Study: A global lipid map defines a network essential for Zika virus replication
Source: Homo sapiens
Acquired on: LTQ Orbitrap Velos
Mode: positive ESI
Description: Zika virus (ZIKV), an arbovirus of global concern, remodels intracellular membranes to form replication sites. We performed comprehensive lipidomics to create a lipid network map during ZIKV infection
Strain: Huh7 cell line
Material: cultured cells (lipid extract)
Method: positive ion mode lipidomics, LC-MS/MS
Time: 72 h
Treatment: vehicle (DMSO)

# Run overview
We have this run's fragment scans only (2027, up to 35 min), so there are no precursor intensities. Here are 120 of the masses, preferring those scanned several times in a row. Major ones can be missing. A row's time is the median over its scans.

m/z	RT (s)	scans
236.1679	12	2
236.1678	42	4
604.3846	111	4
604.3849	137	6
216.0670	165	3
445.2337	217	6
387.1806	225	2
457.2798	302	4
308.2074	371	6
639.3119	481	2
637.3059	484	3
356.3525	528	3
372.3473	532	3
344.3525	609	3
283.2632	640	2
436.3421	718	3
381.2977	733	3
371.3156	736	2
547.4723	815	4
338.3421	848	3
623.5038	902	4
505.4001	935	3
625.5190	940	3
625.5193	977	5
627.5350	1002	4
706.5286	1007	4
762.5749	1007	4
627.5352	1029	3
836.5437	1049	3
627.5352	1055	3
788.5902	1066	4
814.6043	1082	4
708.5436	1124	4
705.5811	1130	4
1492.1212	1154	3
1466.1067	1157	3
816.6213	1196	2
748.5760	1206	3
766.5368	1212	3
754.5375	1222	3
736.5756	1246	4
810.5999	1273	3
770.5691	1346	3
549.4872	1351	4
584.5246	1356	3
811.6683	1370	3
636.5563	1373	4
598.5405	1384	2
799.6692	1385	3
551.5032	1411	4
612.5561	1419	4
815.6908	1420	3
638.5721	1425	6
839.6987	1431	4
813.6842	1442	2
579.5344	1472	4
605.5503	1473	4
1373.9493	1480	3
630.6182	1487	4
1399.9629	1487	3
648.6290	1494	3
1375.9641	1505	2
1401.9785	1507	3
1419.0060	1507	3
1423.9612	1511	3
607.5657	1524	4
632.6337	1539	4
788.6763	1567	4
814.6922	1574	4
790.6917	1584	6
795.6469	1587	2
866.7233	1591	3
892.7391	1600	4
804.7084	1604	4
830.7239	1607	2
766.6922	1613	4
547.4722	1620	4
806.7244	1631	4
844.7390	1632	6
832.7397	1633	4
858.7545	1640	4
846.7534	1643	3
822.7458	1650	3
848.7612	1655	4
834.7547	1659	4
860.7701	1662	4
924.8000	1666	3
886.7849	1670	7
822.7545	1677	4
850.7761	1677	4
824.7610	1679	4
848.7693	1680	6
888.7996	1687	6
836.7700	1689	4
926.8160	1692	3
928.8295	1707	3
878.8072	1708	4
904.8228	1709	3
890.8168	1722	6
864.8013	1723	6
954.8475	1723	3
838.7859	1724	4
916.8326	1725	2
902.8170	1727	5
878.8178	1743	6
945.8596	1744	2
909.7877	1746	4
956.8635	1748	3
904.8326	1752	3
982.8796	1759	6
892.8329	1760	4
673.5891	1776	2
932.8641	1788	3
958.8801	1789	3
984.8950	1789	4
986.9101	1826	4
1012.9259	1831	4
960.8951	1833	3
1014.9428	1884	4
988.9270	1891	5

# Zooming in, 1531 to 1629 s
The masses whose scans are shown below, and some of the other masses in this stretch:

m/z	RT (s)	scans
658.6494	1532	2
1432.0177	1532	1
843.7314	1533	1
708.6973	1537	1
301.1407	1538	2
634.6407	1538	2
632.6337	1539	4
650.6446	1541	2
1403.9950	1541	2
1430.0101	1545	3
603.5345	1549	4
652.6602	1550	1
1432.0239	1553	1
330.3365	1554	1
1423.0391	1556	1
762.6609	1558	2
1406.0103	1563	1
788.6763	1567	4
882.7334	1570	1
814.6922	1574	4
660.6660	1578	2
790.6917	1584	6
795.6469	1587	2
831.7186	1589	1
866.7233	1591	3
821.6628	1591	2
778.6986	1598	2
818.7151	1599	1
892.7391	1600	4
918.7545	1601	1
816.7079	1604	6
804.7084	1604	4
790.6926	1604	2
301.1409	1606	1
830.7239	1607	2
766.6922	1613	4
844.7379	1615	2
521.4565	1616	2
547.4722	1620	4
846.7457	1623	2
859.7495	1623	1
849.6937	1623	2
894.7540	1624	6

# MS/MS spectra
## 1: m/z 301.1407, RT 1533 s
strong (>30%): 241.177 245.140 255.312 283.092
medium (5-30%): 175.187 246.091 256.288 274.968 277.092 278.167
Tentative composition C16H22NaO4+. A better scan would help confirm this. Much of the strong signal is not assigned to this ion.

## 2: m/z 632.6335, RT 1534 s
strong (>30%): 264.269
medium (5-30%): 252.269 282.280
Ion formula C42H82NO2+; adduct and structure open. Estimated probability 1.00.
Peak assignments: 282.280 C18H36NO+; 264.269 C18H34N+; 252.269 C17H34N+

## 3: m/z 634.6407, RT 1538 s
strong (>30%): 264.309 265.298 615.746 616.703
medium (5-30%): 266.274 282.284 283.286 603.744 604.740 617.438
Tentative composition C42H82NO2+. What was isolated is the M+2 isotope of that ion.

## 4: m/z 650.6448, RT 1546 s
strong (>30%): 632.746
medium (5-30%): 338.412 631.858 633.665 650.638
Ion formula C42H84NO3+; adduct and structure open. A better scan would help confirm this. Much of the strong signal is not assigned to this ion.

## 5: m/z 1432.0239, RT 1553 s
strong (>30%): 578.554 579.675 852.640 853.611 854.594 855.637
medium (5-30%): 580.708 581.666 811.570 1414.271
Tentative composition C77H150NaO17P2+. Much of the strong signal is not assigned to this ion.

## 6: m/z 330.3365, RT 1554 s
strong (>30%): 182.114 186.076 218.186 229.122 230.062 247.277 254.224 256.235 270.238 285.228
Tentative composition C20H44NO2+.

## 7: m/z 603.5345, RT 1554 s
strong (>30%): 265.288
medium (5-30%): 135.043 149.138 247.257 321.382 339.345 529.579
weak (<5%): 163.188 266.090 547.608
Ion formula C39H71O4+; adduct and structure open. A better scan would help confirm this.

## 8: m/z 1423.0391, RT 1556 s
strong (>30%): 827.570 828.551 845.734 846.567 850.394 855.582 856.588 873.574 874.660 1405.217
Tentative composition C77H150NO17P2+. Much of the strong signal is not assigned to this ion.

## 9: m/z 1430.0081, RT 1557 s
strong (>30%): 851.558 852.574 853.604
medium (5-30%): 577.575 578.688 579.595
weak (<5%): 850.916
Tentative composition C79H147O17P2+. This ion alone may not settle the call. Much of the strong signal is not assigned to this ion.

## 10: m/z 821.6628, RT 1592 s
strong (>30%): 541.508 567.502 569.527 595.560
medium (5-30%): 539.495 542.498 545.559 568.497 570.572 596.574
Ion formula C51H90NaO6+; adduct and structure open. A better scan would help confirm this.

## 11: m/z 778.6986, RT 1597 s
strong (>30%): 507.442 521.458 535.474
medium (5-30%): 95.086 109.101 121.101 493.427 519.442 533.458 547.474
Low-mass fragments fit 121.101 C9H13+, 109.101 C8H13+, 95.086 C7H11+. No formula scored well. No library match.

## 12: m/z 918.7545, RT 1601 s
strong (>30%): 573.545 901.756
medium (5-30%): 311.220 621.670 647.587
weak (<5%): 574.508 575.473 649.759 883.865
Tentative composition C59H100NO6+. Estimated probability 0.85.
Peak assignments: 901.756 C59H99NO5+•; 647.587 C41H77NO4+•; 573.545 C35H73O5+

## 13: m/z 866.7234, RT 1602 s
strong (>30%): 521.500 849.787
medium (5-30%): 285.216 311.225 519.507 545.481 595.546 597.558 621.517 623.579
Tentative composition C55H96NO6+.

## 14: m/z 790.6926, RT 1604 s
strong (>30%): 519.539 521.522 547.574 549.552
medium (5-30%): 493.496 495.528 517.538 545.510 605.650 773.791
Ion formula C49H92NO6+; adduct and structure open. A better scan would help confirm this.

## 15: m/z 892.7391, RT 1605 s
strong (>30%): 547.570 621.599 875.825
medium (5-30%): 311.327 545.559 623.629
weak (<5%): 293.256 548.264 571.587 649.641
Tentative composition C57H98NO6+. Estimated probability 0.84.
Peak assignments: 621.599 C44H77O+

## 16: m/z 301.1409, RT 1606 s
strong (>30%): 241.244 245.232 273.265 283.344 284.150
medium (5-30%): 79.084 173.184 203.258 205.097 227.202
Tentative composition C16H22NaO4+. A better scan would help confirm this. Much of the strong signal is not assigned to this ion.

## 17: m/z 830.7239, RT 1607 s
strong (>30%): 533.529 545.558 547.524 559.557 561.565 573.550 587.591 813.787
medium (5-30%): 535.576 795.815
Tentative composition C52H96NO6+.

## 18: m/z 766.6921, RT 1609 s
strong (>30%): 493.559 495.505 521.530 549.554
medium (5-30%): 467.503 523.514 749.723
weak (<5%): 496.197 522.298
Ion formula C47H92NO6+; adduct and structure open. A better scan would help confirm this.

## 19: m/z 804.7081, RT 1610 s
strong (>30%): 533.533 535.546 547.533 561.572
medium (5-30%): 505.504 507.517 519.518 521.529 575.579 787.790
Tentative composition C50H94NO6+.

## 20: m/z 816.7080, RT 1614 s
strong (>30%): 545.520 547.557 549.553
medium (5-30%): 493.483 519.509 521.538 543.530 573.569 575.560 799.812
Tentative composition C51H94NO6+.

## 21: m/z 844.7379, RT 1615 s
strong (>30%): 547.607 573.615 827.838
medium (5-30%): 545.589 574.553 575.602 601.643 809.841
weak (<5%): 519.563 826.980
Ion formula C53H98NO6+; adduct and structure open. A better scan would help confirm this.

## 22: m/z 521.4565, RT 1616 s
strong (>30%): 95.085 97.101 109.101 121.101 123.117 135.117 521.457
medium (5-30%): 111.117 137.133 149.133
Ion formula C33H61O4+; adduct and structure open. Estimated probability 1.00. Likely class: Glycerolipids.
Peak assignments: 521.457 precursor; 149.133 C11H17+; 137.133 C10H17+; 135.117 C10H15+; 123.117 C9H15+; 121.101 C9H13+; 111.117 C8H15+; 109.101 C8H13+; 97.101 C7H13+; 95.085 C7H11+

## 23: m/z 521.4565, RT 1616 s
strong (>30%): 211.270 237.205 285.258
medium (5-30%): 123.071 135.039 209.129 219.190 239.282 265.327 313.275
Tentative composition C33H61O4+. Much of the strong signal is not assigned to this ion.

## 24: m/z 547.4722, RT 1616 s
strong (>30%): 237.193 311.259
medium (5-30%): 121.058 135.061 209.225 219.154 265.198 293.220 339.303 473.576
Tentative composition C35H63O4+. Estimated probability 0.76.
Peak assignments: 311.259 C19H35O3+

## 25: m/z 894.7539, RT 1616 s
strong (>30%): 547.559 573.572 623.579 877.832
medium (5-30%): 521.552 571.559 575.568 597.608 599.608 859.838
Tentative composition C57H100NO6+.

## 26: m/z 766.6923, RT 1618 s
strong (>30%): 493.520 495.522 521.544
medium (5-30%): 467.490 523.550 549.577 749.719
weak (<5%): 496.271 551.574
Tentative composition C47H92NO6+. A better scan would help confirm this.

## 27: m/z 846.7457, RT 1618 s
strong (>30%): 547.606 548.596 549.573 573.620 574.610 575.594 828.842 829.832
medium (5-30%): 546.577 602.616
Tentative composition C53H98NO6+. What was isolated is the M+2 isotope of that ion.

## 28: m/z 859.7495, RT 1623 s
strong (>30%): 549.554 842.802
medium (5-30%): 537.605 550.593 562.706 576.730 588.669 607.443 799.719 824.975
Tentative composition C53H99N2O6+. This ion alone may not settle the call.

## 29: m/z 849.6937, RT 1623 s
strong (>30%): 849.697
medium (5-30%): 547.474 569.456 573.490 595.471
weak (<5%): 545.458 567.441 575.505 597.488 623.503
Tentative composition C53H94NaO6+.
Peak assignments: 849.697 precursor; 575.505 C37H67O4+; 573.490 C37H65O4+; 547.474 C35H63O4+; 545.458 C35H61O4+

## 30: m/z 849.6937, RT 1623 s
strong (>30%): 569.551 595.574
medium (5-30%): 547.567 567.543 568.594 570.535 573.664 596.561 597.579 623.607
Tentative composition C53H94NaO6+. A better scan would help confirm this.

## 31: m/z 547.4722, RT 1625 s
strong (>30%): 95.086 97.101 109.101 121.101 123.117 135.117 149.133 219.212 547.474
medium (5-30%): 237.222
Ion formula C35H63O4+; adduct and structure open. Estimated probability 0.97.
Peak assignments: 547.474 precursor; 237.222 C16H29O+; 219.212 C16H27+; 149.133 C11H17+; 135.117 C10H15+; 123.117 C9H15+; 121.101 C9H13+; 109.101 C8H13+; 97.101 C7H13+; 95.086 C7H11+

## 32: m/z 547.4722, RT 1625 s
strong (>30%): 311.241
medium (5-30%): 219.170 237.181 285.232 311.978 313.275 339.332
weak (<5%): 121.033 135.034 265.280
Ion formula C35H63O4+; adduct and structure open. A better scan would help confirm this. Much of the strong signal is not assigned to this ion.

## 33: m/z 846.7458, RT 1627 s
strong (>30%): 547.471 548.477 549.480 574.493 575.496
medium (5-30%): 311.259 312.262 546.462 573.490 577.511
Tentative composition C53H98NO6+. What was isolated is the M+2 isotope of that ion.

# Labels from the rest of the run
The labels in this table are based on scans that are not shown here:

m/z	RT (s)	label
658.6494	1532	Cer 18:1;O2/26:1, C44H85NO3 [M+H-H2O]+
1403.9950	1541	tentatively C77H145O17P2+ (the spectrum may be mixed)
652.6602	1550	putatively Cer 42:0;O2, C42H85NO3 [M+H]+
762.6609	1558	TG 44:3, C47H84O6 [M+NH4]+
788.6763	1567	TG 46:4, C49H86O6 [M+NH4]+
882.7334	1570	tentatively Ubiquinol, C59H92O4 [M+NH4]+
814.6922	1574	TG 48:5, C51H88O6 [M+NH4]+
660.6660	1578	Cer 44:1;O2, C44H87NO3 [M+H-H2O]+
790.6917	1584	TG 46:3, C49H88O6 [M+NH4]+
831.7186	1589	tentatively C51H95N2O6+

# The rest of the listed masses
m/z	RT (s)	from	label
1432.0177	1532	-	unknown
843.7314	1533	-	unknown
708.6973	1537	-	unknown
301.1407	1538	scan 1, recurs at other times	tentatively C16H22NaO4+ (the spectrum may be mixed) (perhaps background, or a peak's tail)
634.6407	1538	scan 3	perhaps an isotope peak of C42H82NO2+
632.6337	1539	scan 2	C42H82NO2+
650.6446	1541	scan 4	probably C42H84NO3+ (the spectrum may be mixed)
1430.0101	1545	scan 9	tentatively C79H147O17P2+ (the spectrum may be mixed)
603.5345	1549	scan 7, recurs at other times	probably C39H71O4+ (perhaps background, or a peak's tail)
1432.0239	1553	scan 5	tentatively C77H150NaO17P2+ (the spectrum may be mixed)
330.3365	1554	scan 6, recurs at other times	tentatively C20H44NO2+ (perhaps background, or a peak's tail)
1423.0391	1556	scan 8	tentatively C77H150NO17P2+ (the spectrum may be mixed)
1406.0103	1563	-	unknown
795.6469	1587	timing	probably [M+Na]+ of the molecule that gives 790.6917 (TG 46:3)
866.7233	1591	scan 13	tentatively C55H96NO6+
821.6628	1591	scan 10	probably C51H90NaO6+
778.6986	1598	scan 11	unknown
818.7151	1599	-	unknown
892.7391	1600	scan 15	tentatively C57H98NO6+
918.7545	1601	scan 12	tentatively C59H100NO6+
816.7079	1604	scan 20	tentatively C51H94NO6+
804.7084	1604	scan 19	tentatively C50H94NO6+
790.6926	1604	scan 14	probably C49H92NO6+
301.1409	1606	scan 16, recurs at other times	tentatively C16H22NaO4+ (the spectrum may be mixed) (perhaps background, or a peak's tail)
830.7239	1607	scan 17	tentatively C52H96NO6+
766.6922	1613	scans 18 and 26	probably C47H92NO6+
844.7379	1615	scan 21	probably C53H98NO6+
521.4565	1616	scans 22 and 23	C33H61O4+
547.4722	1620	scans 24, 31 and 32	tentatively C35H63O4+
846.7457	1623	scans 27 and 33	perhaps an isotope peak of C53H98NO6+
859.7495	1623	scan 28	tentatively C53H99N2O6+
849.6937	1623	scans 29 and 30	tentatively C53H94NaO6+
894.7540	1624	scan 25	tentatively C57H100NO6+

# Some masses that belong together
- At 1584 s, 2 masses probably come from one molecule, TG 46:3 (C49H88O6): 790.6917 [M+NH4]+ and 795.6469 [M+Na]+.